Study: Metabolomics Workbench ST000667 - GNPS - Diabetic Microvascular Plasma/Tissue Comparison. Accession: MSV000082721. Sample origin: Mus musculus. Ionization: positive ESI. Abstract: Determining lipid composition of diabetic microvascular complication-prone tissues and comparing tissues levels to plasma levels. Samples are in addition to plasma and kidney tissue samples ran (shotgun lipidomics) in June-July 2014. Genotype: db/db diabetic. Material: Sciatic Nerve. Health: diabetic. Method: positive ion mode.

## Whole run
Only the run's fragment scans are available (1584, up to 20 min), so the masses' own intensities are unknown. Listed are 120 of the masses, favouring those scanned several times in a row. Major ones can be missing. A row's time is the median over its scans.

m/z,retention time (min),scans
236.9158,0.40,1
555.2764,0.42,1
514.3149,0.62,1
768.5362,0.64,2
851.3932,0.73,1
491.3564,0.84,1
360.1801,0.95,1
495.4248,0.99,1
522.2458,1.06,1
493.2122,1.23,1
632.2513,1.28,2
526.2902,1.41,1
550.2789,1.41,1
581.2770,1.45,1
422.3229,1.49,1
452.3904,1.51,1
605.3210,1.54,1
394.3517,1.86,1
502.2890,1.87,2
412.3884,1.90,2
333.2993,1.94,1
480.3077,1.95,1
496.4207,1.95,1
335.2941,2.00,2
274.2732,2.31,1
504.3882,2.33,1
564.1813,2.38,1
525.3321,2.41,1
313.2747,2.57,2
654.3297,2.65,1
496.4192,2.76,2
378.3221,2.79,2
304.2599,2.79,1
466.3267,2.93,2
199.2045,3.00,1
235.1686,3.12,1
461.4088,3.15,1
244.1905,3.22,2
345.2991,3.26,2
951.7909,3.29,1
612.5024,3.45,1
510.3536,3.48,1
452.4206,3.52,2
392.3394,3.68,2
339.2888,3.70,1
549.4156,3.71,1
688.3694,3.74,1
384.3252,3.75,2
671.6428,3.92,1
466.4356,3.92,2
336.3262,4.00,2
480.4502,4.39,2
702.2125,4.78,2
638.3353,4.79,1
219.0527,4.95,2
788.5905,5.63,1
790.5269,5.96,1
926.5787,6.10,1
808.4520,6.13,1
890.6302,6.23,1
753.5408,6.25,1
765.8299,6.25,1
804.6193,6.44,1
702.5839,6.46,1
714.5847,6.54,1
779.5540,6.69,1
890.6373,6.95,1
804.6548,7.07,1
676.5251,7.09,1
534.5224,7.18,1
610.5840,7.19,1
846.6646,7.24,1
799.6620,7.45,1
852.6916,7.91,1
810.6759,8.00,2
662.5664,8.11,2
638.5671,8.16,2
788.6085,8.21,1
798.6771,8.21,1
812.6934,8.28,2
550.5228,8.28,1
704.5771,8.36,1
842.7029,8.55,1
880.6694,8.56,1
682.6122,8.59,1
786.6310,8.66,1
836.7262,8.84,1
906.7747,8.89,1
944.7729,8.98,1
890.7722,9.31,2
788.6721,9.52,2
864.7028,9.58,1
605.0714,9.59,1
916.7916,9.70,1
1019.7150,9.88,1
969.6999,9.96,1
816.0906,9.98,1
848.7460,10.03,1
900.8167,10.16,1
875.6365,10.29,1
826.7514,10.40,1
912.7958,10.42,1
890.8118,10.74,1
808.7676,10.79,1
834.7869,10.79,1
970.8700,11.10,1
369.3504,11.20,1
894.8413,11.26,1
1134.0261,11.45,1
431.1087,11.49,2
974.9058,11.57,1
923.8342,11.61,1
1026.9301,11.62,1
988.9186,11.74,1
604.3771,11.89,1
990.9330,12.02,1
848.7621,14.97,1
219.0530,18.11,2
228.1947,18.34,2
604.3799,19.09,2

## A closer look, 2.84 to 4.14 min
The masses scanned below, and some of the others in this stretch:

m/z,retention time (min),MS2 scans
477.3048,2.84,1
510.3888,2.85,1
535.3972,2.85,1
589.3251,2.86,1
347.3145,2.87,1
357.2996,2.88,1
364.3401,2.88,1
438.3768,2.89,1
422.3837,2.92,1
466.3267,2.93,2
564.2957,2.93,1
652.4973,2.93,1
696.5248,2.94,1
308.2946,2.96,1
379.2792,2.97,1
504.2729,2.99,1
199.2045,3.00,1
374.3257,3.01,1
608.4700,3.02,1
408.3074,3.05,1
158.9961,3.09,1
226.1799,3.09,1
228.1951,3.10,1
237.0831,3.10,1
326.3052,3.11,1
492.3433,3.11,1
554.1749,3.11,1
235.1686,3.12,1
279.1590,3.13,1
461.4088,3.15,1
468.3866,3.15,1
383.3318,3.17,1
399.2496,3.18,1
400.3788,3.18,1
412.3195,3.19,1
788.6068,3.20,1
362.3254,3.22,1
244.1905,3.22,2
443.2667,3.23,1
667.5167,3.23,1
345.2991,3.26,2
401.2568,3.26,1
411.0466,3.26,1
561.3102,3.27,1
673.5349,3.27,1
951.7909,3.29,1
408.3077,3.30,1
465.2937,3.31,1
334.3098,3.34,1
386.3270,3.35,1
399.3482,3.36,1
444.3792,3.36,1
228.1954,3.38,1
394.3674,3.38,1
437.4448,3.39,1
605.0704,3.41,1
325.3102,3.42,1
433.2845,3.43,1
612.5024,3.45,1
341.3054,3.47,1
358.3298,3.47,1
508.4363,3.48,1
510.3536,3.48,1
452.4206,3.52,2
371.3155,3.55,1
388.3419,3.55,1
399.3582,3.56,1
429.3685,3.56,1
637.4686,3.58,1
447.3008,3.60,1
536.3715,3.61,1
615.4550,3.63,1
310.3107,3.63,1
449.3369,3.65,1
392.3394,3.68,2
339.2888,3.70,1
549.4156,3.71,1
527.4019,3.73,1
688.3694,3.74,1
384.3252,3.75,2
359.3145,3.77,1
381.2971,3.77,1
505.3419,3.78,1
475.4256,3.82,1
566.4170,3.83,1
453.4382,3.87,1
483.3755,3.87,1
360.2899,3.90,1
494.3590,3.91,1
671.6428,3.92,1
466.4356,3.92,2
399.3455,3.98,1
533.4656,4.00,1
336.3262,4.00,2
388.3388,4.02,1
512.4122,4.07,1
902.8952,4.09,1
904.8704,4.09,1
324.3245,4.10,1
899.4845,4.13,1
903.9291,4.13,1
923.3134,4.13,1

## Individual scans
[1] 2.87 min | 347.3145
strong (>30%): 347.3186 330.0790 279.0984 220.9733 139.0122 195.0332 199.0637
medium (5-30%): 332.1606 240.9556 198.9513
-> Ion formula probably C20H43O4+. This scan alone may not settle the call.

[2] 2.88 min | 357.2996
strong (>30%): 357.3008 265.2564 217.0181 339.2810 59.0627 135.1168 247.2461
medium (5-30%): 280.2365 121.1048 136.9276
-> The ion is C21H41O4+. This scan alone may not settle the call. Some main peaks are unassigned, so the spectrum may be mixed.

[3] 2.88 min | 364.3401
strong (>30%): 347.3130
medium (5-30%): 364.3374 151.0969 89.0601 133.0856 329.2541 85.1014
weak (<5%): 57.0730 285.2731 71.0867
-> The ion is C20H46NO4+. This scan alone may not settle the call.

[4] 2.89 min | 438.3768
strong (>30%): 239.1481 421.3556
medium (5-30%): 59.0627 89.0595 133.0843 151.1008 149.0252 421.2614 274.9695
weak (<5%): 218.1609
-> Mass differences fit NH3 to 421.3556. By mass alone: 89.0595 C4H9O2+. Often a marker: 89.0595 (polyethylene glycol unit); isomers are possible.

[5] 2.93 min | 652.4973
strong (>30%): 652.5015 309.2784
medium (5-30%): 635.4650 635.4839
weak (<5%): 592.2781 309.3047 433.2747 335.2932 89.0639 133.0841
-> C34H70NO10+; most likely C34H66O10 as [M+NH4]+. No structure assigned. Estimated probability 0.96.
Ranked candidates for C34H66O10 [M+NH4]+: CCCCCCCCC=CCCCCCCCC(=O)OCCOCCOCCOCCOCCOCCOCCOCCO (0.46); something else (0.54)
Peak formulas, by exact mass: 309.2784 C20H37O2+; 652.5015 C34H70NO10+ (precursor)

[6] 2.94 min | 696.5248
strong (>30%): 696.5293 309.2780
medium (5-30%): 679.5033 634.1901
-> C36H74NO11+; most likely C36H70O11 as [M+NH4]+. No structure assigned. This scan alone may not settle the call. Estimated probability 0.84.
Ranked candidates for C36H70O11 [M+NH4]+: CCCCCCCCC=CCCCCCCCC(=O)OCCOCCOCCOCCOCCOCCOCCOCCOCCO (0.47); something else (0.53)
Peak formulas, by exact mass: 309.2780 C20H37O2+; 679.5033 C36H71O11+ (loss of NH3); 696.5293 C36H74NO11+ (precursor)

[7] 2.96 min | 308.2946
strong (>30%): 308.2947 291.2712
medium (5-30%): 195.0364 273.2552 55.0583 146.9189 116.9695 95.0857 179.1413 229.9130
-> Ion formula probably C20H38NO+. This scan alone may not settle the call.

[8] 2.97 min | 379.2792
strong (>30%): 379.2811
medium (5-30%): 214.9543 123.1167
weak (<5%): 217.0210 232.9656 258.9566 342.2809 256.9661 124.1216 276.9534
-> Ion formula probably C21H40NaO4+. This ion alone may not settle the call.

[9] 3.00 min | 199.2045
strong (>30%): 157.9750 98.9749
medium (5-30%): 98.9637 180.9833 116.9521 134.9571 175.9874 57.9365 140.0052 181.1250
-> Ion formula probably C13H27O+. The call may need more than this one scan. Some main peaks are unassigned, so the spectrum may be mixed.

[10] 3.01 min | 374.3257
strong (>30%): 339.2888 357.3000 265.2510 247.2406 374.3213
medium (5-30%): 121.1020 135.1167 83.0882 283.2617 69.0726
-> Probably MG 18:1, C21H40O4, as [M+NH4]+. Estimated probability 0.89.
Peak formulas, by exact mass: 121.1020 C9H13+; 135.1167 C10H15+; 247.2406 C18H31+; 265.2510 C18H33O+; 283.2617 C18H35O2+ (loss of C3H9NO2); 339.2888 C21H39O3+ (loss of H2O + NH3); 357.3000 C21H41O4+ (loss of NH3)

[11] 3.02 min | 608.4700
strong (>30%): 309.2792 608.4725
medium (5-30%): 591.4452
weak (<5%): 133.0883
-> C32H66NO9+; most likely C32H62O9 as [M+NH4]+. No structure assigned. Estimated probability 1.00. Likely class: Fatty Acyls.
Ranked candidates for C32H62O9 [M+NH4]+: CCCCCCCCC=CCCCCCCCC(=O)OCCOCCOCCOCCOCCOCCOCCO (in silico) (0.16); something else (0.84)
Peak formulas, by exact mass: 309.2792 C20H37O2+; 591.4452 C32H63O9+ (loss of NH3); 608.4725 C32H66NO9+ (precursor)

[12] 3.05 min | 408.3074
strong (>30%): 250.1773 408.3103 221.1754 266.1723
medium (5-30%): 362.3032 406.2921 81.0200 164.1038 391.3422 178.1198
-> The ion is C24H42NO4+. This scan alone may not settle the call.

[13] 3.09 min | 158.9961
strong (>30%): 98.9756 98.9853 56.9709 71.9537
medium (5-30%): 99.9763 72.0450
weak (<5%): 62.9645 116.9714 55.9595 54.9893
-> Reads as inorganic or metal-containing ion. Estimated probability 0.80.

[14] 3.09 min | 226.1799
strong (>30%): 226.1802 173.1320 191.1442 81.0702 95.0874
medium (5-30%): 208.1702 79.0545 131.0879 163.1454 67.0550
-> The ion is C13H24NO2+. Estimated probability 1.00.
Peak formulas, by exact mass: 67.0550 C5H7+ (loss of C8H17NO2); 79.0545 C6H7+ (loss of C7H17NO2); 81.0702 C6H9+ (loss of C7H15NO2); 173.1320 C13H17+ (loss of 2 H2O + NH3); 191.1442 C13H19O+ (loss of H2O + NH3); 208.1702 C13H22NO+ (loss of H2O); 226.1802 C13H24NO2+ (precursor)

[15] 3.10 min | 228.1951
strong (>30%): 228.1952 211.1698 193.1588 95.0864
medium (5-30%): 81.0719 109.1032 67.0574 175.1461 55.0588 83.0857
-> Mass differences fit NH3 to 211.1698, H2O + NH3 to 193.1588. Candidate ion formulas, none certain: C13H26NO2+ 0.85. Top candidate: [M+H]+ of C13H25NO2. Assuming C13H26NO2+: peaks explained: 211.1698 C13H23O2+, 193.1588 C13H21O+, 95.0864 C7H11+, 83.0857 C6H11+.

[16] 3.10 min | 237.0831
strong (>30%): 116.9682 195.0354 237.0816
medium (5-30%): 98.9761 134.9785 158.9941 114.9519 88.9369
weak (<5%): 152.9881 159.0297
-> Reads as inorganic or metal-containing ion. Estimated probability 0.93.

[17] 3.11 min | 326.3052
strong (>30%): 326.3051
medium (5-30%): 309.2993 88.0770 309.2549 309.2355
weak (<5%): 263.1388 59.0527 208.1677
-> The ion is C20H40NO2+. This scan alone may not settle the call.

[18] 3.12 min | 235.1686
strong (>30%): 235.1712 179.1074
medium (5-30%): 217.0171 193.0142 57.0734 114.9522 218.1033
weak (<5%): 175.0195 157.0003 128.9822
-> Ion formula probably C15H23O2+. This scan alone may not settle the call.

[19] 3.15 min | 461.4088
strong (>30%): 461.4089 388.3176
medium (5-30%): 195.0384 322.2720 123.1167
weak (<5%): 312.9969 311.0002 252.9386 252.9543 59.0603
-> Ion formula probably C29H53N2O2+. This scan alone may not settle the call.

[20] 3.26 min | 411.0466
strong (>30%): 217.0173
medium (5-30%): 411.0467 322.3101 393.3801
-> Candidate ion formulas, none certain: C20H10F3N4OS+ 0.71; C16H15N2O9S+ 0.28. Top candidate: [M+H]+ of C20H9F3N4OS.

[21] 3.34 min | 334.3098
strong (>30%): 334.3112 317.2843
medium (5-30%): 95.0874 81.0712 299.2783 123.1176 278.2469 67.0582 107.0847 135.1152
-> The ion is C22H40NO+. Estimated probability 0.99.
Peak formulas, by exact mass: 81.0712 C6H9+; 107.0847 C8H11+; 123.1176 C9H15+; 278.2469 C18H32NO+ (loss of C4H8); 317.2843 C22H37O+ (loss of NH3); 334.3112 C22H40NO+ (precursor)

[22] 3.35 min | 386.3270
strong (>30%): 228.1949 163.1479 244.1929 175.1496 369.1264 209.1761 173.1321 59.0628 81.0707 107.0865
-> By mass alone: 163.1479 C12H19+, 107.0865 C8H11+, 81.0707 C6H9+.

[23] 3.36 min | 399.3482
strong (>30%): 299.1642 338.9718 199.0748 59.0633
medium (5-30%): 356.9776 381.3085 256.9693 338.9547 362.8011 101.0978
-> Unknown.

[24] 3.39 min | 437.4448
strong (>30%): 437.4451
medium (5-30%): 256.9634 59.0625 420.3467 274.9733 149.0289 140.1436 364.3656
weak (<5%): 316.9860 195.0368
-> By mass alone: 140.1436 C9H18N+.

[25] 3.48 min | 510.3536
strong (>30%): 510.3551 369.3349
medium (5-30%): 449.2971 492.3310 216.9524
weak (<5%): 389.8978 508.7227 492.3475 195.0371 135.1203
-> Fragments are those of a lysophosphatidylethanolamine. Mass fits LPE 20:0, C25H52NO7P, as [M+H]+.
Peak formulas, by exact mass: 369.3349 C23H45O3+ (loss of C2H8NO4P); 492.3475 C25H51NO6P+ (loss of H2O); 510.3551 C25H53NO7P+ (precursor)

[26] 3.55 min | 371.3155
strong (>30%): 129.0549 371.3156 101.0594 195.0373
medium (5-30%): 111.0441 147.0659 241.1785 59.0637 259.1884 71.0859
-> C22H43O4+; most likely C22H42O4 as [M+H]+. No structure assigned. Estimated probability 0.99. Likely class: Fatty Acyls.
Peak formulas, by exact mass: 71.0859 C5H11+; 101.0594 C5H9O2+; 111.0441 C6H7O2+; 129.0549 C6H9O3+; 147.0659 C6H11O4+; 241.1785 C14H25O3+ (loss of C8H18O); 371.3156 C22H43O4+ (precursor)

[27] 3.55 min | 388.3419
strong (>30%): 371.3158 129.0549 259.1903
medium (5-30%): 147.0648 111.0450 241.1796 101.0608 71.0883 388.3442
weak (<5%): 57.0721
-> Comes out with scan 26, and together they fit one molecule, C22H42O4, as [M+H]+ there and [M+NH4]+ here. Likely Di(2-ethylhexyl) adipate, CCCCC(CC)COC(=O)CCCCC(=O)OCC(CC)CCCC (C22H42O4, [M+NH4]+). Estimated probability 0.74. Likely class: Fatty Acyls.
Ranked candidates for C22H42O4 [M+NH4]+: Di(2-ethylhexyl) adipate, CCCCC(CC)COC(=O)CCCCC(=O)OCC(CC)CCCC (0.74); Dioctyl adipate, CCCCCCCCOC(=O)CCCCC(=O)OCCCCCCCC (0.07); something else (0.19)
Peak formulas, by exact mass: 101.0608 C5H9O2+; 111.0450 C6H7O2+; 129.0549 C6H9O3+; 147.0648 C6H11O4+; 259.1903 C14H27O4+ (loss of C8H19N); 371.3158 C22H43O4+ (loss of NH3); 388.3442 C22H46NO4+ (precursor)

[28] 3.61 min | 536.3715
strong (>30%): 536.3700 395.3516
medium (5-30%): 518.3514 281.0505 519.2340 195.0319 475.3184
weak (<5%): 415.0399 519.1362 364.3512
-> Ion formula probably C27H55NO7P+. This scan alone may not settle the call. Estimated probability 0.66.
Peak formulas, by exact mass: 395.3516 C25H47O3+ (loss of C2H8NO4P); 475.3184 C25H48O6P+ (loss of C2H7NO); 536.3700 C27H55NO7P+ (precursor)

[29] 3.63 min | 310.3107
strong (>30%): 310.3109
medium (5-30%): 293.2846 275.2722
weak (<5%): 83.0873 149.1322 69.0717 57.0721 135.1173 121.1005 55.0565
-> Ion formula probably C20H40NO+. Estimated probability 0.56.
Peak formulas, by exact mass: 121.1005 C9H13+; 135.1173 C10H15+; 149.1322 C11H17+; 275.2722 C20H35+ (loss of H2O + NH3); 293.2846 C20H37O+ (loss of NH3); 310.3109 C20H40NO+ (precursor)

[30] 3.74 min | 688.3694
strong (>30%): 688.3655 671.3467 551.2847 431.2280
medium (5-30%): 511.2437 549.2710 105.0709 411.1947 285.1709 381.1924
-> Mass differences fit NH3 to 671.3467. By mass alone: 105.0709 C8H9+. Candidate ion formulas, none certain: C41H49F3N3O3+ 0.10.

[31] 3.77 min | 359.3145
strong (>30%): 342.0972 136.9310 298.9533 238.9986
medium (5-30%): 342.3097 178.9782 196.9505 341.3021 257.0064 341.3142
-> The ion is C21H43O4+. This scan alone may not settle the call. Some main peaks are unassigned, so the spectrum may be mixed.

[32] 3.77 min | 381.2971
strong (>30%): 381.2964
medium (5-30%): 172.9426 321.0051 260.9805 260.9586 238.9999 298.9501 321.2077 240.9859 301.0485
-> Ion formula probably C21H42NaO4+. This ion alone may not settle the call.

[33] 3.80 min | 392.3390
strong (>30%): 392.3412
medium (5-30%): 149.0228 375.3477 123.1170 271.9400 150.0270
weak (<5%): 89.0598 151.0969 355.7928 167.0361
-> By mass alone: 123.1170 C9H15+, 89.0598 C4H9O2+. Often a marker: 89.0598 (polyethylene glycol unit); isomers are possible.

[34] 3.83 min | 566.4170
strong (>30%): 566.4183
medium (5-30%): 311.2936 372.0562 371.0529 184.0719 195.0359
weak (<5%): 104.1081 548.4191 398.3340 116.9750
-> [M+H]+ of LPC 21:0, C29H60NO7P (rule-based lipid annotation). The spectrum gives chain length, not branching or attachment site.
Peak formulas, by exact mass: 104.1081 C5H14NO+; 116.9750 C3H2O3P+; 311.2936 C20H39O2+; 566.4183 C29H61NO7P+ (precursor)

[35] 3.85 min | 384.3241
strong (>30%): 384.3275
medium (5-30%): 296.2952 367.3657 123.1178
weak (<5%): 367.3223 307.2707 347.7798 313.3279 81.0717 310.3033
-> By mass alone: 123.1178 C9H15+.

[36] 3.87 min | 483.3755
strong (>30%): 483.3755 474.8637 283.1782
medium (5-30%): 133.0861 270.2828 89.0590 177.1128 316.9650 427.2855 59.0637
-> By mass alone: 89.0590 C4H9O2+. Often a marker: 89.0590 (polyethylene glycol unit); isomers are possible.

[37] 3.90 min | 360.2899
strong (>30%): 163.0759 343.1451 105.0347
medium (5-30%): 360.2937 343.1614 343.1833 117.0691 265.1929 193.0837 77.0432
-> A weak lead: FA 22:6 methyl ester, C23H34O2, [M+NH4]+. This scan alone may not settle the call. Estimated probability 0.58.
Peak formulas, by exact mass: 105.0347 C7H5O+; 117.0691 C9H9+; 163.0759 C10H11O2+ (loss of C13H27N); 360.2937 C23H38NO2+ (precursor)

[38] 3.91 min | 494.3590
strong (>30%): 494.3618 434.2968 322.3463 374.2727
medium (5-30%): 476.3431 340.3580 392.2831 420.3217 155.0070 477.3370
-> Ion formula probably C25H53NO6P+. Estimated probability 0.86. Likely class: Glycerophospholipids. This scan alone may not settle the call.
Peak formulas, by exact mass: 322.3463 C22H44N+ (loss of C3H9O6P); 340.3580 C22H46NO+ (loss of C3H7O5P); 420.3217 C22H47NO4P+ (loss of C3H6O2); 477.3370 C25H50O6P+ (loss of NH3); 494.3618 C25H53NO6P+ (precursor)

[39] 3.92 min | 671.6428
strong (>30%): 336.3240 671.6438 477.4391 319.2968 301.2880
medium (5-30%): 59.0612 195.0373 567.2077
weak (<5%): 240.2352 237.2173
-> Ion formula probably C44H83N2O2+. This ion alone may not settle the call.

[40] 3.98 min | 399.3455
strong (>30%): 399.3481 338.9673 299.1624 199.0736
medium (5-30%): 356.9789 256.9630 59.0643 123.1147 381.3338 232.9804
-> Ion formula probably C24H47O4+.

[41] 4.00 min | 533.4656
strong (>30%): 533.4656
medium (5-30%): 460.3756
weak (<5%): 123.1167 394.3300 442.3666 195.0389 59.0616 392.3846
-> By mass alone: 123.1167 C9H15+, 59.0616 C2H7N2+.

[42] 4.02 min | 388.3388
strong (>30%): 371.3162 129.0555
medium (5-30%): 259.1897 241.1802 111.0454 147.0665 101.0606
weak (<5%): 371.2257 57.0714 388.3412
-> Likely Di(2-ethylhexyl) adipate, CCCCC(CC)COC(=O)CCCCC(=O)OCC(CC)CCCC (C22H42O4, [M+NH4]+). Estimated probability 0.74. Likely class: Fatty Acyls.
Ranked candidates for C22H42O4 [M+NH4]+: Di(2-ethylhexyl) adipate, CCCCC(CC)COC(=O)CCCCC(=O)OCC(CC)CCCC (0.74); Dioctyl adipate, CCCCCCCCOC(=O)CCCCC(=O)OCCCCCCCC (0.07); something else (0.19)
Peak formulas, by exact mass: 101.0606 C5H9O2+; 111.0454 C6H7O2+; 129.0555 C6H9O3+; 147.0665 C6H11O4+; 259.1897 C14H27O4+ (loss of C8H19N); 371.3162 C22H43O4+ (loss of NH3); 388.3412 C22H46NO4+ (precursor)

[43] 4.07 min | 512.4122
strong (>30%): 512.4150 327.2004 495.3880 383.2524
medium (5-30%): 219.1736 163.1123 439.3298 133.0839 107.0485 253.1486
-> [M+NH4]+ of C26H54O8; a weak lead is Dodecylheptaglycol, CCCCCCCCCCCCOCCOCCOCCOCCOCCOCCOCCO or something close to it. This scan alone may not settle the call. Estimated probability 0.53.
Peak formulas, by exact mass: 107.0485 C7H7O+; 163.1123 C11H15O+; 219.1736 C15H23O+; 327.2004 C14H31O8+ (loss of C12H27N); 439.3298 C22H47O8+ (loss of C4H11N); 495.3880 C26H55O8+ (loss of NH3); 512.4150 C26H58NO8+ (precursor)

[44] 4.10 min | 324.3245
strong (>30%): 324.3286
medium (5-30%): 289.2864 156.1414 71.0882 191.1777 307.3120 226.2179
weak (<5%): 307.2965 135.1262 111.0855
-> Ion formula probably C21H42NO+.

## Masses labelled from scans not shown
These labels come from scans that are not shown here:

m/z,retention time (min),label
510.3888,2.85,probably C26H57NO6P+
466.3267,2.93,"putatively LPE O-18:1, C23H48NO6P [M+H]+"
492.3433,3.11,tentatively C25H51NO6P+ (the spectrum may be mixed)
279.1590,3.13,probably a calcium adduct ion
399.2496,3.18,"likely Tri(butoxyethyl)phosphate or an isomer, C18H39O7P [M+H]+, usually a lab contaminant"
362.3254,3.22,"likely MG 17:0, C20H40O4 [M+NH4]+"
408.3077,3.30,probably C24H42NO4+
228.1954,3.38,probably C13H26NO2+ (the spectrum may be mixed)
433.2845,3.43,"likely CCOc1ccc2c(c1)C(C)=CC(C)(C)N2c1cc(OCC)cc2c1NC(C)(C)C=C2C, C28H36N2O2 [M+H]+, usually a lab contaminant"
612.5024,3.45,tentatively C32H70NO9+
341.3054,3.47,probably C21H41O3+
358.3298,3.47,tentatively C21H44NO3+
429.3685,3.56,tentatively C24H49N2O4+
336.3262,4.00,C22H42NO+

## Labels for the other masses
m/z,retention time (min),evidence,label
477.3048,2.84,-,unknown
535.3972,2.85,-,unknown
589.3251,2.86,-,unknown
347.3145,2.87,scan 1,tentatively C20H43O4+
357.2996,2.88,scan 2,probably C21H41O4+ (the spectrum may be mixed)
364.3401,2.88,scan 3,probably C20H46NO4+
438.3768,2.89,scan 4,unknown
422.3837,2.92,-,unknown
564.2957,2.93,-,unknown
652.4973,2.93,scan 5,probably C34H66O10 [M+NH4]+
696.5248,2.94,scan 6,probably C36H70O11 [M+NH4]+
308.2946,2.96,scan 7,tentatively C20H38NO+
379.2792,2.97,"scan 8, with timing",probably [M+Na]+ of the molecule that gives 374.3257 (likely MG 18:1)
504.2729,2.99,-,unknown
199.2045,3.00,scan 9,tentatively C13H27O+ (the spectrum may be mixed)
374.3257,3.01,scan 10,"likely MG 18:1, C21H40O4 [M+NH4]+"
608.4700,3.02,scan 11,probably C32H62O9 [M+NH4]+
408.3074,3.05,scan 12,probably C24H42NO4+
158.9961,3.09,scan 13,probably an inorganic or metal-containing ion
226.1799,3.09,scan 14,C13H24NO2+
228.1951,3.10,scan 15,unknown
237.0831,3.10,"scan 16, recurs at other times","probably an inorganic or metal-containing ion (perhaps background, or a peak's tail)"
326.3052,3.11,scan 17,probably C20H40NO2+
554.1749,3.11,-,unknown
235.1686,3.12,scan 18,tentatively C15H23O2+
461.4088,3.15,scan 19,tentatively C29H53N2O2+
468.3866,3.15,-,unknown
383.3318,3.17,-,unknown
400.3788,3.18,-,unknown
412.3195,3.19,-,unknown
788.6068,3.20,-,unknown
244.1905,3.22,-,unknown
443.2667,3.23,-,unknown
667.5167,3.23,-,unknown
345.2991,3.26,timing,probably [M+H]+ of the molecule that gives 362.3254 (likely MG 17:0)
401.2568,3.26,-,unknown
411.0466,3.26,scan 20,unknown
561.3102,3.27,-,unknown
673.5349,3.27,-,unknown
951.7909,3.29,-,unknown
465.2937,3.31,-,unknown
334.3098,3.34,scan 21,C22H40NO+
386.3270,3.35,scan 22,unknown
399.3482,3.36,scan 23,unknown
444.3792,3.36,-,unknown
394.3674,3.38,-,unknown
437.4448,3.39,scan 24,unknown
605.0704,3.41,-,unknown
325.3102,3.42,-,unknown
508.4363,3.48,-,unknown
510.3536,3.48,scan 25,"LPE 20:0, C25H52NO7P [M+H]+"
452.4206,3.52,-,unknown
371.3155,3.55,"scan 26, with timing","probably [M+H]+ of the molecule that gives 388.3419 (likely Di(2-ethylhexyl) adipate), usually a lab contaminant"
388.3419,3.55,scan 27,"likely Di(2-ethylhexyl) adipate, C22H42O4 [M+NH4]+, usually a lab contaminant"
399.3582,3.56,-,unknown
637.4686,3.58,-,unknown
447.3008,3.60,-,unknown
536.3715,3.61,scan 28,tentatively C27H55NO7P+
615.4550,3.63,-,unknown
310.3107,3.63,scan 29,tentatively C20H40NO+
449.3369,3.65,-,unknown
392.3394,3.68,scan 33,unknown
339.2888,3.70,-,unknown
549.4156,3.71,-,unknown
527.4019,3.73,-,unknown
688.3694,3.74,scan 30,unknown
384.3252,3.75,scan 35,unknown
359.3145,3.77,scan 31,probably C21H43O4+ (the spectrum may be mixed)
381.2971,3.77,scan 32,tentatively C21H42NaO4+
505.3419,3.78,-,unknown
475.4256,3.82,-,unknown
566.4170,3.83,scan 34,"LPC 21:0, C29H60NO7P [M+H]+"
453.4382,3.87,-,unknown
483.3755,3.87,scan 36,unknown
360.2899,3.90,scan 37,"tentatively FA 22:6 methyl ester, C23H34O2 [M+NH4]+"
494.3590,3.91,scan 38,tentatively C25H53NO6P+
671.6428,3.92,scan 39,tentatively C44H83N2O2+
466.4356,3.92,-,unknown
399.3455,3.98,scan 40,tentatively C24H47O4+
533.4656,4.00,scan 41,unknown
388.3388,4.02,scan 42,"likely Di(2-ethylhexyl) adipate, C22H42O4 [M+NH4]+, usually a lab contaminant"
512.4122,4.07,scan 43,"tentatively Dodecylheptaglycol or an isomer, C26H54O8 [M+NH4]+, usually a lab contaminant"
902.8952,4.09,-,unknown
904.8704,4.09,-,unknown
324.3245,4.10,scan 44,tentatively C21H42NO+
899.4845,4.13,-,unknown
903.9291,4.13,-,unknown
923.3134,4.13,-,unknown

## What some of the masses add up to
- At 3.01 min, 2 masses probably come from one molecule, likely MG 18:1 (C21H40O4): 374.3257 [M+NH4]+ and 379.2792 [M+Na]+.
- At 3.22 min, 2 masses probably come from one molecule, likely MG 17:0 (C20H40O4): 362.3254 [M+NH4]+ and 345.2991 [M+H]+.
- At 3.55 min, 2 masses probably come from one molecule, likely Di(2-ethylhexyl) adipate (C22H42O4), usually a lab contaminant: 388.3419 [M+NH4]+ and 371.3155 [M+H]+.